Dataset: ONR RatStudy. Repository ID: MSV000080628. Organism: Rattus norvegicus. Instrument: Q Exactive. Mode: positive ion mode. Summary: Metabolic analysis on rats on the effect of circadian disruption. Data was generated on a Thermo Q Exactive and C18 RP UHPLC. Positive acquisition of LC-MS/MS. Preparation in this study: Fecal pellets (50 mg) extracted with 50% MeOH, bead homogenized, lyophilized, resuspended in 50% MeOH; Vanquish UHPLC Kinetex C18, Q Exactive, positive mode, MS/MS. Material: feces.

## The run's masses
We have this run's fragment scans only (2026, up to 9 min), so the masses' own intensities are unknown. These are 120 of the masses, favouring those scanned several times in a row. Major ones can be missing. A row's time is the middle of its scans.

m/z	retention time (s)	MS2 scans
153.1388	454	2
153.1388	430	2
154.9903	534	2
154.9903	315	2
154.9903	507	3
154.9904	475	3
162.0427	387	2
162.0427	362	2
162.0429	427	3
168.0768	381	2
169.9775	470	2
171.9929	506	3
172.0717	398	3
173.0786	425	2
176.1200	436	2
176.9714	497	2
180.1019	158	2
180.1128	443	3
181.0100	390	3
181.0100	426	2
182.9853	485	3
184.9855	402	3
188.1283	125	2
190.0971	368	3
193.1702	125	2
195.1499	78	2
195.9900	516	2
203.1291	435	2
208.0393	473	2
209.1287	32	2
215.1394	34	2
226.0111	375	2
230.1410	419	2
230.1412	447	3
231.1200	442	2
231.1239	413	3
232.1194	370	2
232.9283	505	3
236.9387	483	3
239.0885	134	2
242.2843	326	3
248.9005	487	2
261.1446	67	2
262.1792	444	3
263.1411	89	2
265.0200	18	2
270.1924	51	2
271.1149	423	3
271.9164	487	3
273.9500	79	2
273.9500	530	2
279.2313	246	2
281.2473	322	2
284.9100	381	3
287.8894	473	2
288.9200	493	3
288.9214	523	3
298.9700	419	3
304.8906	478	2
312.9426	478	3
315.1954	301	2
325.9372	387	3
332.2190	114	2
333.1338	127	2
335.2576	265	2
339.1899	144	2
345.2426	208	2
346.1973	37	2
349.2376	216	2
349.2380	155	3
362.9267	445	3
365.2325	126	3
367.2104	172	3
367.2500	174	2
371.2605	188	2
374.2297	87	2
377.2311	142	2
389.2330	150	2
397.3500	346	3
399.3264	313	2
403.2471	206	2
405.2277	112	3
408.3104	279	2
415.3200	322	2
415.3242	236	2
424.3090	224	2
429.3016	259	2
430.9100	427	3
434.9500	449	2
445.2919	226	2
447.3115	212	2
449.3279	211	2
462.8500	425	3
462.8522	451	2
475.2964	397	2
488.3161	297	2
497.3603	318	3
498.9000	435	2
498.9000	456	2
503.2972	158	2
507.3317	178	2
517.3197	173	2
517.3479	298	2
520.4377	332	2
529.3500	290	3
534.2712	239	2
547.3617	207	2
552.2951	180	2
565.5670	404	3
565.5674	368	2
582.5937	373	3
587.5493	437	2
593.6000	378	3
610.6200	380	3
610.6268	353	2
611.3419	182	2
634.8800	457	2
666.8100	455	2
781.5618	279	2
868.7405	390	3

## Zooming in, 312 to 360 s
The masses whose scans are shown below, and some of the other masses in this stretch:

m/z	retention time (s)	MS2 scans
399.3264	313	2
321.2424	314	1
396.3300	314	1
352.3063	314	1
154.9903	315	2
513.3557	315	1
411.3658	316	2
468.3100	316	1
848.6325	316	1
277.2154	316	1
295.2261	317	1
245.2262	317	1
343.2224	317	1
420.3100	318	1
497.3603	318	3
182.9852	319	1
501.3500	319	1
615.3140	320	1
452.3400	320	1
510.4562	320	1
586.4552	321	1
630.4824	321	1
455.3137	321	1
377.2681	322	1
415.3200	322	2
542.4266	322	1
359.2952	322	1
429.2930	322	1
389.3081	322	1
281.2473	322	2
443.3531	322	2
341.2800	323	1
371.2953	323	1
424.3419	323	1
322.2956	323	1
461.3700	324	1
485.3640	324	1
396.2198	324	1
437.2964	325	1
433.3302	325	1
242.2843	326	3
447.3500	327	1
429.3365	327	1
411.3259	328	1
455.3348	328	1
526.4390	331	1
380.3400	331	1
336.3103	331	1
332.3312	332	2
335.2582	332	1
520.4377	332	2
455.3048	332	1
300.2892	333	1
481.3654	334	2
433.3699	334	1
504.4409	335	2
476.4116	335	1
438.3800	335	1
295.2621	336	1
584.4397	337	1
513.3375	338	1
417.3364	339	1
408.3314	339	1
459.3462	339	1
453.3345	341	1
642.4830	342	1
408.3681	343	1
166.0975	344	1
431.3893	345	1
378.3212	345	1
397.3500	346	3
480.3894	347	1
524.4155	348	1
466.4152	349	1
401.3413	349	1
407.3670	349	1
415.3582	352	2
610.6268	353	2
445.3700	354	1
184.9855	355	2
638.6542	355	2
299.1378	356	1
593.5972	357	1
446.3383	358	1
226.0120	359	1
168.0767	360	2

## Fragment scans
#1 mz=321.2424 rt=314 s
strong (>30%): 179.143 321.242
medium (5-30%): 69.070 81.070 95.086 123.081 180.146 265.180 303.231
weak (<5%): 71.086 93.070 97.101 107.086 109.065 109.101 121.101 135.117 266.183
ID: Tentatively the lipid FA 20:4;O (C20H32O3, [M+H]+). Estimated probability 0.52.
Fragment ions: 69.070 C5H9+; 71.086 C5H11+; 81.070 C6H9+; 93.070 C7H9+; 95.086 C7H11+; 97.101 C7H13+; 107.086 C8H11+; 109.065 C7H9O+; 109.101 C8H13+; 121.101 C9H13+; 123.081 C8H11O+; 135.117 C10H15+; 179.143 C12H19O+; 265.180 C16H25O3+ (C4H8 lost); 303.231 C20H31O2+ (H2O lost); 321.242 C20H33O3+ precursor

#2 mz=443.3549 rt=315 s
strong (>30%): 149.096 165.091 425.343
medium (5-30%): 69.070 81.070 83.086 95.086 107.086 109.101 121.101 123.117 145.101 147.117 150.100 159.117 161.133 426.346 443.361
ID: The ion is C29H47O3+. Estimated probability 0.99. Class: Steroids and steroid derivatives.
Fragment ions: 69.070 C5H9+; 81.070 C6H9+; 83.086 C6H11+; 95.086 C7H11+; 107.086 C8H11+; 109.101 C8H13+; 121.101 C9H13+; 123.117 C9H15+; 145.101 C11H13+; 147.117 C11H15+; 149.096 C10H13O+; 159.117 C12H15+; 161.133 C12H17+; 165.091 C10H13O2+; 425.343 C29H45O2+ (H2O lost)

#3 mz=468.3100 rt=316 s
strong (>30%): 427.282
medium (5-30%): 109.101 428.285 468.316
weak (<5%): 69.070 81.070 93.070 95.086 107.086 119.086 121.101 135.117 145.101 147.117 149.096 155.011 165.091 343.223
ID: Tentative formulas, best first: C29H42NO4+, score 0.32; C22H47NO7P+, score 0.31. Fragments with one fitting formula: 109.101 C8H13+.

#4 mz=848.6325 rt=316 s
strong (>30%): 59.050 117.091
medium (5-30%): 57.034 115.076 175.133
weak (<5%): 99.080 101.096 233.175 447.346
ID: [M+NH4]+ of C42H86O15, probably CC(O)COC(C)COC(C)COC(C)COC(C)COC(C)COC(C)COC(C)COC(C)COC(C)COC(C)COC(C)COC(C)COC(C)CO. Estimated probability 0.78. Class: Organooxygen compounds.
Candidates for C42H86O15 [M+NH4]+, with the chance of each: 0.78 CC(O)COC(C)COC(C)COC(C)COC(C)COC(C)COC(C)COC(C)COC(C)COC(C)COC(C)COC(C)COC(C)COC(C)CO; 0.22 none of these
Fragment ions: 57.034 C3H5O+; 59.050 C3H7O+; 115.076 C6H11O2+; 117.091 C6H13O2+; 175.133 C9H19O3+

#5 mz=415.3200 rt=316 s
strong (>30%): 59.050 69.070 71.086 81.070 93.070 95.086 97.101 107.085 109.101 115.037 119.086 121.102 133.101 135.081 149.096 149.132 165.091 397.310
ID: The ion is C27H43O3+. Estimated probability 1.00.
Fragment ions: 59.050 C3H7O+; 69.070 C5H9+; 71.086 C5H11+; 81.070 C6H9+; 93.070 C7H9+; 95.086 C7H11+; 97.101 C7H13+; 107.085 C8H11+; 109.101 C8H13+; 119.086 C9H11+; 121.102 C9H13+; 133.101 C10H13+; 135.081 C9H11O+; 149.096 C10H13O+; 149.132 C11H17+; 165.091 C10H13O2+; 397.310 C27H41O2+ (H2O lost)

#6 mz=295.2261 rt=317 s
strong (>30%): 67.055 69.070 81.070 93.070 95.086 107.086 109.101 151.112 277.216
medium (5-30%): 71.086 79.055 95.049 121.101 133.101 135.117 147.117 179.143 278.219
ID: C18H31O3+; most likely C18H30O3 as [M+H]+. No structure assigned. Estimated probability 0.99.
Fragment ions: 67.055 C5H7+; 69.070 C5H9+; 71.086 C5H11+; 79.055 C6H7+; 81.070 C6H9+; 93.070 C7H9+; 95.049 C6H7O+; 95.086 C7H11+; 107.086 C8H11+; 109.101 C8H13+; 121.101 C9H13+; 133.101 C10H13+; 135.117 C10H15+; 147.117 C11H15+; 151.112 C10H15O+; 179.143 C12H19O+; 277.216 C18H29O2+ (H2O lost)

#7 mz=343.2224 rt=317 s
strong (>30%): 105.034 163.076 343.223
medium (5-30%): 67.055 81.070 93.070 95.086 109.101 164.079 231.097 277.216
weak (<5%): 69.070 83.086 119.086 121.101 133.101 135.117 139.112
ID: Elutes with scan 1, and the two masses fit one molecule, C20H32O3, as [M+H]+ there and [M+Na]+ here. Without that clue: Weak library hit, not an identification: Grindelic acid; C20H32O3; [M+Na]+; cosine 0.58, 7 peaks. Tentative formulas, best first: C17H31N2O5+, score 0.44. Fragments with one fitting formula: 135.117 C10H15+, 133.101 C10H13+, 121.101 C9H13+, 119.086 C9H11+, 109.101 C8H13+, 95.086 C7H11+, 93.070 C7H9+, 83.086 C6H11+, 81.070 C6H9+, 69.070 C5H9+, 67.055 C5H7+.

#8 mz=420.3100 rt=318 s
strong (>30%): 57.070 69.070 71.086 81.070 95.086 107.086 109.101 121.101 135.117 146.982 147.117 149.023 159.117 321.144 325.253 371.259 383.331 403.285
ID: C25H42NO4+; most likely C25H38O4 as [M+NH4]+. No structure assigned. Estimated probability 0.86. Class: Steroids and steroid derivatives.
Fragment ions: 57.070 C4H9+; 69.070 C5H9+; 71.086 C5H11+; 81.070 C6H9+; 95.086 C7H11+; 107.086 C8H11+; 109.101 C8H13+; 121.101 C9H13+; 135.117 C10H15+; 147.117 C11H15+; 149.023 C8H5O3+; 159.117 C12H15+; 325.253 C23H33O+; 371.259 C24H35O3+; 403.285 C25H39O4+ (NH3 lost)

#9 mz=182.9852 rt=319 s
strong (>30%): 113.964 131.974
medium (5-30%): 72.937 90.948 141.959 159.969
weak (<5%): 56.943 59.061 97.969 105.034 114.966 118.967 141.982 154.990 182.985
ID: Likely inorganic or metal-containing ion. Estimated probability 0.80.

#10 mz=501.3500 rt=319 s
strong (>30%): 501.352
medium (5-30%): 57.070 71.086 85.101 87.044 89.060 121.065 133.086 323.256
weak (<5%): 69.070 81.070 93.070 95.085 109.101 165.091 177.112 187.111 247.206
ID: Best ion formula, uncertain: C31H50O3P+. This spectrum alone may not be enough to confirm it.

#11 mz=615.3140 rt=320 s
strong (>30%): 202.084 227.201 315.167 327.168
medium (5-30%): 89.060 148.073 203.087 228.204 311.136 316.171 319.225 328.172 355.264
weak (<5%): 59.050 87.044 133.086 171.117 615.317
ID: C33H44N4NaO6+; most likely C33H44N4O6 as [M+Na]+. No structure assigned. Estimated probability 0.73.
Fragment ions: 148.073 C7H11NNaO+; 202.084 C10H13NNaO2+; 227.201 C14H27O2+; 355.264 C24H35O2+; 615.317 C33H44N4NaO6+ precursor

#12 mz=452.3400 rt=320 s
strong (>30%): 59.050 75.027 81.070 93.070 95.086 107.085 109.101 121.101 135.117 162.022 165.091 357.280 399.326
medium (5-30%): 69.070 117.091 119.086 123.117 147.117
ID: C26H46NO5+; most likely C26H42O5 as [M+NH4]+. No structure assigned. Estimated probability 0.73. Class: Steroids and steroid derivatives.
Candidates for C26H42O5 [M+NH4]+, with the chance of each: 0.13 CC(=O)OC1CC2CC(O)CCC2(C)C2CCC3(C)C(C(C)CCC(=O)O)CCC3C12; 0.07 CC(=O)OC1CC2C(CCC3CC(O)CCC32C)C2CCC(C(C)CCC(=O)O)C12C; 0.03 CC(=O)OC1CCC2(C)C3CCC4(C)C(C(C)CCC(=O)O)CCC4C3CCC2(O)C1; 0.77 none of these
Fragment ions: 59.050 C3H7O+; 69.070 C5H9+; 81.070 C6H9+; 93.070 C7H9+; 95.086 C7H11+; 107.085 C8H11+; 109.101 C8H13+; 117.091 C6H13O2+; 119.086 C9H11+; 121.101 C9H13+; 123.117 C9H15+; 135.117 C10H15+; 147.117 C11H15+; 165.091 C10H13O2+; 357.280 C24H37O2+

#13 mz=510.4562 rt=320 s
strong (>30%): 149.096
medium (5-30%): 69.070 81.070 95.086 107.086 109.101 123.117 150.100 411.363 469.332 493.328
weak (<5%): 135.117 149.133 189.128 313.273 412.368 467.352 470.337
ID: Fragments with one fitting formula: 123.117 C9H15+, 109.101 C8H13+, 107.086 C8H11+, 95.086 C7H11+, 81.070 C6H9+, 69.070 C5H9+.

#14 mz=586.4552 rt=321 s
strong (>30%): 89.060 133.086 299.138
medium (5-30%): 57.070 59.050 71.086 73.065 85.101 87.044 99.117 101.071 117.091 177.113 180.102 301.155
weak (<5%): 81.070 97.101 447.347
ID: Best ion formula, uncertain: C29H64NO10+. Estimated probability 0.78. Class: Organooxygen compounds.
Fragment ions: 57.070 C4H9+; 59.050 C3H7O+; 71.086 C5H11+; 73.065 C4H9O+; 81.070 C6H9+; 85.101 C6H13+; 87.044 C4H7O2+; 89.060 C4H9O2+; 97.101 C7H13+; 99.117 C7H15+; 117.091 C6H13O2+; 133.086 C6H13O3+; 177.113 C8H17O4+; 180.102 C10H14NO2+

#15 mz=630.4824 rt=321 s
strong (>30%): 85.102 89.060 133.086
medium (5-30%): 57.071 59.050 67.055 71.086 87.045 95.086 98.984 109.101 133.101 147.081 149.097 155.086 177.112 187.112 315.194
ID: C31H68NO11+; most likely C31H64O11 as [M+NH4]+. No structure assigned. This scan alone may not settle the call. Estimated probability 0.75.
Candidates for C31H64O11 [M+NH4]+, with the chance of each: 0.42 CCCCCCCCCCCOCCOCCOCCOCCOCCOCCOCCOCCOCCOCCO; 0.58 none of these
Fragment ions: 57.071 C4H9+; 59.050 C3H7O+; 67.055 C5H7+; 71.086 C5H11+; 85.102 C6H13+; 87.045 C4H7O2+; 89.060 C4H9O2+; 95.086 C7H11+; 109.101 C8H13+; 133.086 C6H13O3+; 133.101 C10H13+; 147.081 C10H11O+; 149.097 C10H13O+; 155.086 C12H11+; 177.112 C8H17O4+; 187.112 C13H15O+; 315.194 C20H27O3+

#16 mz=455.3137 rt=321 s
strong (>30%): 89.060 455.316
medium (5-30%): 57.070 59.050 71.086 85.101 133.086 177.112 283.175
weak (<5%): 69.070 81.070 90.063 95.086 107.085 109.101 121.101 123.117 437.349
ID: Best ion formula, uncertain: C27H44NaO4+. Another ion of the same compound would help confirm this. Estimated probability 0.88.
Fragment ions: 57.070 C4H9+; 59.050 C3H7O+; 69.070 C5H9+; 71.086 C5H11+; 81.070 C6H9+; 85.101 C6H13+; 95.086 C7H11+; 107.085 C8H11+; 109.101 C8H13+; 121.101 C9H13+; 123.117 C9H15+; 455.316 C27H44NaO4+ precursor

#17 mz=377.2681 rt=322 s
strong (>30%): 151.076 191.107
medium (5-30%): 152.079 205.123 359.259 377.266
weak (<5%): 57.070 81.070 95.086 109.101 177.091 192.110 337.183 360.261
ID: [M+H]+ of C23H36O4; best candidate, uncertain: 9'-Carboxy-gamma-chromanol, Cc1c(O)cc2c(c1C)OC(C)(CCCC(C)CCCC(C)C(=O)O)CC2. Estimated probability 0.69.
Candidates for C23H36O4 [M+H]+, with the chance of each: 0.69 9'-Carboxy-gamma-chromanol, Cc1c(O)cc2c(c1C)OC(C)(CCCC(C)CCCC(C)C(=O)O)CC2; 0.31 none of these
Fragment ions: 81.070 C6H9+; 95.086 C7H11+; 151.076 C9H11O2+; 177.091 C11H13O2+; 191.107 C12H15O2+; 205.123 C13H17O2+; 359.259 C23H35O3+ (H2O lost); 377.266 C23H37O4+ precursor

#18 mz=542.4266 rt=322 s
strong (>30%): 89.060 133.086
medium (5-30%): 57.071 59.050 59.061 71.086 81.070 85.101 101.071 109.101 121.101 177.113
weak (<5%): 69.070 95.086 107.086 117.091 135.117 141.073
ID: Tentatively CCCCCCCCCCCOCCOCCOCCOCCOCCOCCOCCOCCO or a related isomer (C27H56O9, [M+NH4]+). Estimated probability 0.51. Class: Organooxygen compounds.
Candidates for C27H56O9 [M+NH4]+, with the chance of each: 0.42 CCCCCCCCCCCOCCOCCOCCOCCOCCOCCOCCOCCO; 0.58 none of these
Fragment ions: 57.071 C4H9+; 59.050 C3H7O+; 69.070 C5H9+; 71.086 C5H11+; 81.070 C6H9+; 85.101 C6H13+; 89.060 C4H9O2+; 95.086 C7H11+; 107.086 C8H11+; 109.101 C8H13+; 117.091 C6H13O2+; 121.101 C9H13+; 133.086 C6H13O3+; 177.113 C8H17O4+

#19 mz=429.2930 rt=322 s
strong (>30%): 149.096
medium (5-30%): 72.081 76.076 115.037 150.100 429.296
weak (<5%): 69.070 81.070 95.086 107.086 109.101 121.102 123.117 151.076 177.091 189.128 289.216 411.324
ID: Fragments with one fitting formula: 76.076 C3H10NO+, 72.081 C4H10N+.

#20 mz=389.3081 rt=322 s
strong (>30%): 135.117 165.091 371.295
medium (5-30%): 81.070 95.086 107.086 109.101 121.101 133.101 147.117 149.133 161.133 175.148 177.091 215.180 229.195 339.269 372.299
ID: The ion is C25H41O3+. Estimated probability 1.00. Class: Steroids and steroid derivatives.
Fragment ions: 81.070 C6H9+; 95.086 C7H11+; 107.086 C8H11+; 109.101 C8H13+; 121.101 C9H13+; 133.101 C10H13+; 135.117 C10H15+; 147.117 C11H15+; 149.133 C11H17+; 161.133 C12H17+; 165.091 C10H13O2+; 175.148 C13H19+; 177.091 C11H13O2+; 215.180 C16H23+; 229.195 C17H25+; 339.269 C24H35O+; 371.295 C25H39O2+ (H2O lost)

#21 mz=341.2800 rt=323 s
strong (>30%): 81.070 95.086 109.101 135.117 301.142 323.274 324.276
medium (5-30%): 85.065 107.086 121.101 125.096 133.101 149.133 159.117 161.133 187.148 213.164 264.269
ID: Fragments with one fitting formula: 161.133 C12H17+, 149.133 C11H17+, 135.117 C10H15+, 133.101 C10H13+, 121.101 C9H13+, 109.101 C8H13+, 107.086 C8H11+, 95.086 C7H11+, 81.070 C6H9+.

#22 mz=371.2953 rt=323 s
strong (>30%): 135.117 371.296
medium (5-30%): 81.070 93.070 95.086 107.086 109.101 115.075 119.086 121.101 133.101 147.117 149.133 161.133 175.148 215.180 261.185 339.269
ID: The ion is C25H39O2+. Estimated probability 1.00. Class: Steroids and steroid derivatives.
Fragment ions: 81.070 C6H9+; 93.070 C7H9+; 95.086 C7H11+; 107.086 C8H11+; 109.101 C8H13+; 115.075 C6H11O2+; 119.086 C9H11+; 121.101 C9H13+; 133.101 C10H13+; 135.117 C10H15+; 147.117 C11H15+; 149.133 C11H17+; 161.133 C12H17+; 175.148 C13H19+; 215.180 C16H23+; 261.185 C17H25O2+; 339.269 C24H35O+ (CH4O lost); 371.296 C25H39O2+ precursor

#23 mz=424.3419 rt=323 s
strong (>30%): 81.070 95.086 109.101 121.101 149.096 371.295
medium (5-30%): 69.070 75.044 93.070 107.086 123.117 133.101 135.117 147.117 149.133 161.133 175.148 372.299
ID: [M+NH4]+ of C25H42O4; probably Methyl Deoxycholate, COC(=O)CCC(C)C1CCC2C3CCC4CC(O)CCC4(C)C3CC(O)C12C or a near isomer. Estimated probability 0.80. Class: Steroids and steroid derivatives.
Candidates for C25H42O4 [M+NH4]+, with the chance of each: 0.35 Methyl Deoxycholate, COC(=O)CCC(C)C1CCC2C3CCC4CC(O)CCC4(C)C3CC(O)C12C; 0.08 COC(=O)CCC(C)C1CCC2C3C(O)CC4CC(O)CCC4(C)C3CCC12C; 0.04 COC(=O)CCC(C)C1CCC2C3CC(O)C4CC(O)CCC4(C)C3CCC12C; 0.03 COC(=O)CCC(C)C1CCC2C3CCC4CC(O)CCC4(C)C3C(O)CC12C; 0.50 none of these
Fragment ions: 69.070 C5H9+; 75.044 C3H7O2+; 81.070 C6H9+; 93.070 C7H9+; 95.086 C7H11+; 107.086 C8H11+; 109.101 C8H13+; 121.101 C9H13+; 123.117 C9H15+; 133.101 C10H13+; 135.117 C10H15+; 147.117 C11H15+; 149.096 C10H13O+; 149.133 C11H17+; 161.133 C12H17+; 175.148 C13H19+; 371.295 C25H39O2+ (2 H2O + NH3 lost)

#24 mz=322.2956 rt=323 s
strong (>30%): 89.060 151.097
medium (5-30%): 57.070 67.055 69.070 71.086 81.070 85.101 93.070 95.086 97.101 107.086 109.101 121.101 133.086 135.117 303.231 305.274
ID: Tentatively 2-[2-(2-undecoxyethoxy)ethoxy]ethanol, CCCCCCCCCCCOCCOCCOCCO or a related isomer (C17H36O4, [M+NH4]+). Estimated probability 0.69. Class: Organooxygen compounds.
Fragment ions: 57.070 C4H9+; 67.055 C5H7+; 69.070 C5H9+; 71.086 C5H11+; 81.070 C6H9+; 85.101 C6H13+; 93.070 C7H9+; 95.086 C7H11+; 97.101 C7H13+; 107.086 C8H11+; 109.101 C8H13+; 121.101 C9H13+; 135.117 C10H15+; 151.097 C6H15O4+

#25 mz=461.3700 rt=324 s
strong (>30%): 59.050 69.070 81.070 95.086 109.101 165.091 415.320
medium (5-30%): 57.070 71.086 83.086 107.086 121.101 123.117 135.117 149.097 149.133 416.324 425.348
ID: Precursor loses 2 H2O to 425.348. Fragments with one fitting formula: 149.133 C11H17+, 149.097 C10H13O+, 135.117 C10H15+, 123.117 C9H15+, 121.101 C9H13+, 109.101 C8H13+, 107.086 C8H11+, 95.086 C7H11+, 83.086 C6H11+, 81.070 C6H9+, 71.086 C5H11+, 69.070 C5H9+, 59.050 C3H7O+, 57.070 C4H9+.

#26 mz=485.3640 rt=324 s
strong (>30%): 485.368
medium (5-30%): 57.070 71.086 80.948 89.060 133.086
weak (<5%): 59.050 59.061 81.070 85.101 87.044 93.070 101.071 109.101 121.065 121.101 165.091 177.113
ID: Fragments with one fitting formula: 121.101 C9H13+, 109.101 C8H13+, 101.071 C4H9N2O+, 93.070 C7H9+, 89.060 C4H9O2+, 87.044 C4H7O2+, 85.101 C6H13+, 81.070 C6H9+, 71.086 C5H11+, 59.061 C2H7N2+, 59.050 C3H7O+, 57.070 C4H9+. Commonly read as 89.060 (polyethylene glycol unit), though other structures fit.

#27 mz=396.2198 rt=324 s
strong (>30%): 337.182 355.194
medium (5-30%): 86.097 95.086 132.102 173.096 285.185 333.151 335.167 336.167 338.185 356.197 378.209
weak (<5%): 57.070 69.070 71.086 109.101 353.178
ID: Best ion formula, uncertain: C21H34NO4S+. This scan alone may not settle the call. Estimated probability 0.77.
Fragment ions: 86.097 C5H12N+; 95.086 C7H11+; 132.102 C6H14NO2+; 173.096 C12H13O+; 285.185 C19H25O2+; 333.151 C19H25O3S+; 335.167 C19H27O3S+ (C2H7NO lost); 337.182 C19H29O3S+ (C2H5NO lost); 355.194 C19H31O4S+ (C2H3N lost); 378.209 C21H32NO3S+ (H2O lost)

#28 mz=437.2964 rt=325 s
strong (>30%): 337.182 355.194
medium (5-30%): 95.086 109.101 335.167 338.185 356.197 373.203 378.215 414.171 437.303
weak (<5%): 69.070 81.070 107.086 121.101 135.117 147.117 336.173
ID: Fragments with one fitting formula: 109.101 C8H13+, 95.086 C7H11+.

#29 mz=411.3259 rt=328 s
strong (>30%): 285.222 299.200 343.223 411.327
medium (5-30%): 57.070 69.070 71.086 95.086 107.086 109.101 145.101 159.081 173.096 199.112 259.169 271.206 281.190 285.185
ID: The ion is C28H43O2+. Estimated probability 0.98.
Fragment ions: 57.070 C4H9+; 69.070 C5H9+; 71.086 C5H11+; 95.086 C7H11+; 107.086 C8H11+; 109.101 C8H13+; 145.101 C11H13+; 159.081 C11H11O+; 173.096 C12H13O+; 199.112 C14H15O+; 259.169 C17H23O2+; 271.206 C19H27O+; 281.190 C20H25O+; 285.185 C19H25O2+; 285.222 C20H29O+; 299.200 C20H27O2+; 411.327 C28H43O2+ precursor

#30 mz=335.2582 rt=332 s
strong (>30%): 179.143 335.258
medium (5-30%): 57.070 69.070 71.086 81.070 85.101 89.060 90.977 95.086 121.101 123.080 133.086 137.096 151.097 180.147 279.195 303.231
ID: The ion is C21H35O3+. Estimated probability 0.99.
Candidates, with the chance of each: 0.30 methyl 9-(3,4-dimethyl-5-pentylfuran-2-yl)non-8-enoate, CCCCCc1oc(C=CCCCCCCC(=O)OC)c(C)c1C as [M+H]+; 0.04 CCCCCc1oc(C(O)CCCCCCCC(=O)OC)c(C)c1C as [M+H-H2O]+; 0.66 none of these
Fragment ions: 57.070 C4H9+; 69.070 C5H9+; 71.086 C5H11+; 81.070 C6H9+; 85.101 C6H13+; 95.086 C7H11+; 121.101 C9H13+; 123.080 C8H11O+; 137.096 C9H13O+; 179.143 C12H19O+; 279.195 C17H27O3+ (C4H8 lost); 303.231 C20H31O2+ (CH4O lost); 335.258 C21H35O3+ precursor

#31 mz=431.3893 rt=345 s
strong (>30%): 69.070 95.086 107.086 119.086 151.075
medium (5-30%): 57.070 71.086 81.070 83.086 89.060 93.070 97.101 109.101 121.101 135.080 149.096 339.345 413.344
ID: C29H51O2+; most likely C29H50O2 as [M+H]+. No structure assigned. Estimated probability 0.85.
Fragment ions: 57.070 C4H9+; 69.070 C5H9+; 71.086 C5H11+; 81.070 C6H9+; 83.086 C6H11+; 93.070 C7H9+; 95.086 C7H11+; 97.101 C7H13+; 107.086 C8H11+; 109.101 C8H13+; 119.086 C9H11+; 121.101 C9H13+; 135.080 C9H11O+; 149.096 C10H13O+; 151.075 C9H11O2+

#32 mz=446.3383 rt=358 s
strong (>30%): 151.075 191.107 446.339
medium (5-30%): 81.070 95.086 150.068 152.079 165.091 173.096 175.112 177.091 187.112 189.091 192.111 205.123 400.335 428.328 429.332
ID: Level 4: C26H43N3O3 | [M+H]+.
Fragment ions: 81.070 C6H9+; 95.086 C7H11+; 150.068 C9H10O2+•; 151.075 C9H11O2+; 165.091 C10H13O2+; 173.096 C12H13O+; 175.112 C12H15O+; 177.091 C11H13O2+; 187.112 C13H15O+; 189.091 C12H13O2+; 191.107 C12H15O2+; 205.123 C13H17O2+; 400.335 C25H42N3O+ (CH2O2 lost); 428.328 C26H42N3O2+ (H2O lost); 446.339 C26H44N3O3+ precursor

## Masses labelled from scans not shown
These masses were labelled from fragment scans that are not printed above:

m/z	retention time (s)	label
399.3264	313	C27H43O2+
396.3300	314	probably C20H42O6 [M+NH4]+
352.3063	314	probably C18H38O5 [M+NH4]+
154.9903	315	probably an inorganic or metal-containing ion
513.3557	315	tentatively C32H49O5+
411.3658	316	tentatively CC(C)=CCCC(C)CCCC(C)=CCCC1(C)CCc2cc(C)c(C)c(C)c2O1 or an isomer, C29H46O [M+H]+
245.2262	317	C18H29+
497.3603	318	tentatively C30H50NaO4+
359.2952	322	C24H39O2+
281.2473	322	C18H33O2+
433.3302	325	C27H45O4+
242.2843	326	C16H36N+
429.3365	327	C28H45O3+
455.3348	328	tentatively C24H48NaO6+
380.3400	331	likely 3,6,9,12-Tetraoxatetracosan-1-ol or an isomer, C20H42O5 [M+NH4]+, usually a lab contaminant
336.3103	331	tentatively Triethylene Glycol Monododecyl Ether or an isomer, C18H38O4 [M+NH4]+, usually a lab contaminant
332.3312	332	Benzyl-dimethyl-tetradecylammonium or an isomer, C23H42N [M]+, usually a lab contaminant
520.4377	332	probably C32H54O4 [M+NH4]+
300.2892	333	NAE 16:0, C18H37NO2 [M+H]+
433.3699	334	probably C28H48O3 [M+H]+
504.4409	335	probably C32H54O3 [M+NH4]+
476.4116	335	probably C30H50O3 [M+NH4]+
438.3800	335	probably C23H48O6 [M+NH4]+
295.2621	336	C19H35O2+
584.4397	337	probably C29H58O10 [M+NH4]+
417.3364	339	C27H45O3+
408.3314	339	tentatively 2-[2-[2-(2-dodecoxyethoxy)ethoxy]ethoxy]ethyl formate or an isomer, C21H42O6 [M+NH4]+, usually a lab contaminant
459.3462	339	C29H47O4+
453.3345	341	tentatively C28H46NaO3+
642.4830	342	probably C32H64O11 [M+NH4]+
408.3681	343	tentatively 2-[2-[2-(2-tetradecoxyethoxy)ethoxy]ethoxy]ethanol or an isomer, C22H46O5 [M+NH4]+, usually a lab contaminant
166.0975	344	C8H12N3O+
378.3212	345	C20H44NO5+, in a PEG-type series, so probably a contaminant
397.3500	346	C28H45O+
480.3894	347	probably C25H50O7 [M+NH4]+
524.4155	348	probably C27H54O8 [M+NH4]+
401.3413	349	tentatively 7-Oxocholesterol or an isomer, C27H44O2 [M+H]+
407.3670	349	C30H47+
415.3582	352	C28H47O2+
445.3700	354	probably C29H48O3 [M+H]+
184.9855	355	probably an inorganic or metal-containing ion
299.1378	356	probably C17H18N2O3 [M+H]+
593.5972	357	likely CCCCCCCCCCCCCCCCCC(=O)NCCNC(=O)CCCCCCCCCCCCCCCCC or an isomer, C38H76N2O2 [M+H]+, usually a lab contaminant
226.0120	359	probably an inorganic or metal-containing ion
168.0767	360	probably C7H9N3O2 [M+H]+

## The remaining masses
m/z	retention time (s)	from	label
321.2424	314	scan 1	tentatively FA 20:4;O, C20H32O3 [M+H]+
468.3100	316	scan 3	unlabelled
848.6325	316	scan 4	likely CC(O)COC(C)COC(C)COC(C)COC(C)COC(C)COC(C)COC(C)COC(C)COC(C)COC(C)COC(C)COC(C)COC(C)CO, C42H86O15 [M+NH4]+, usually a lab contaminant
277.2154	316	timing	probably [M+H-H2O]+ of the molecule that gives 295.2261 (C18H30O3)
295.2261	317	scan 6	probably C18H30O3 [M+H]+
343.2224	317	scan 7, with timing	probably [M+Na]+ of the molecule that gives 321.2424 (tentatively FA 20:4;O)
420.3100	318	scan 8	probably C25H38O4 [M+NH4]+
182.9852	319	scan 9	probably an inorganic or metal-containing ion
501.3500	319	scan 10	tentatively C31H50O3P+
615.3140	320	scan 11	probably C33H44N4O6 [M+Na]+
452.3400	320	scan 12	probably C26H42O5 [M+NH4]+
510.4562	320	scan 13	unlabelled
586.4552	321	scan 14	tentatively C29H64NO10+
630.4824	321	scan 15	probably C31H64O11 [M+NH4]+
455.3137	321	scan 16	tentatively C27H44NaO4+
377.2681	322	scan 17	tentatively 9'-Carboxy-gamma-chromanol, C23H36O4 [M+H]+
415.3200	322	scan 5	C27H43O3+
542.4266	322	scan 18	tentatively CCCCCCCCCCCOCCOCCOCCOCCOCCOCCOCCOCCO or an isomer, C27H56O9 [M+NH4]+, usually a lab contaminant
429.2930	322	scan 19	unlabelled
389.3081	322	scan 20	C25H41O3+
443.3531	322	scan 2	C29H47O3+
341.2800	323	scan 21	unlabelled
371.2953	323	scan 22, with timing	probably [M+H-2H2O]+ of the molecule that gives 424.3419 (likely Methyl Deoxycholate or an isomer)
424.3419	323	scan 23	likely Methyl Deoxycholate or an isomer, C25H42O4 [M+NH4]+
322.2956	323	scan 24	tentatively 2-[2-(2-undecoxyethoxy)ethoxy]ethanol or an isomer, C17H36O4 [M+NH4]+, usually a lab contaminant
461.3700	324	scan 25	unlabelled
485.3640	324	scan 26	unlabelled
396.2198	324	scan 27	tentatively C21H34NO4S+
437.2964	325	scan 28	unlabelled
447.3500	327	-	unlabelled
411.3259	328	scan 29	C28H43O2+
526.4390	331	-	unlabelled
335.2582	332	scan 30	C21H35O3+
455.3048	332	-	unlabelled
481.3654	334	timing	probably [M+Na]+ of the molecule that gives 476.4116 (C30H50O3)
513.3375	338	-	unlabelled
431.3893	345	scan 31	probably C29H50O2 [M+H]+
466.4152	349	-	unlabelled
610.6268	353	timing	probably [M+NH4]+ of the molecule that gives 593.5972 (C38H76N2O2), usually a lab contaminant
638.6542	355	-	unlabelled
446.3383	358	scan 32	probably C26H43N3O3 [M+H]+

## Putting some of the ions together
- At 314 s, 2 masses probably come from one molecule, tentatively FA 20:4;O (C20H32O3): 321.2424 [M+H]+ and 343.2224 [M+Na]+.
- At 317 s, 2 masses probably come from one molecule, C18H30O3: 295.2261 [M+H]+ and 277.2154 [M+H-H2O]+.
- At 323 s, 2 masses probably come from one molecule, likely Methyl Deoxycholate or an isomer (C25H42O4): 424.3419 [M+NH4]+ and 371.2953 [M+H-2H2O]+.
- At 335 s, 2 masses probably come from one molecule, C30H50O3: 476.4116 [M+NH4]+ and 481.3654 [M+Na]+.
- At 357 s, 2 masses probably come from one molecule, likely CCCCCCCCCCCCCCCCCC(=O)NCCNC(=O)CCCCCCCCCCCCCCCCC or an isomer (C38H76N2O2), usually a lab contaminant: 593.5972 [M+H]+ and 610.6268 [M+NH4]+.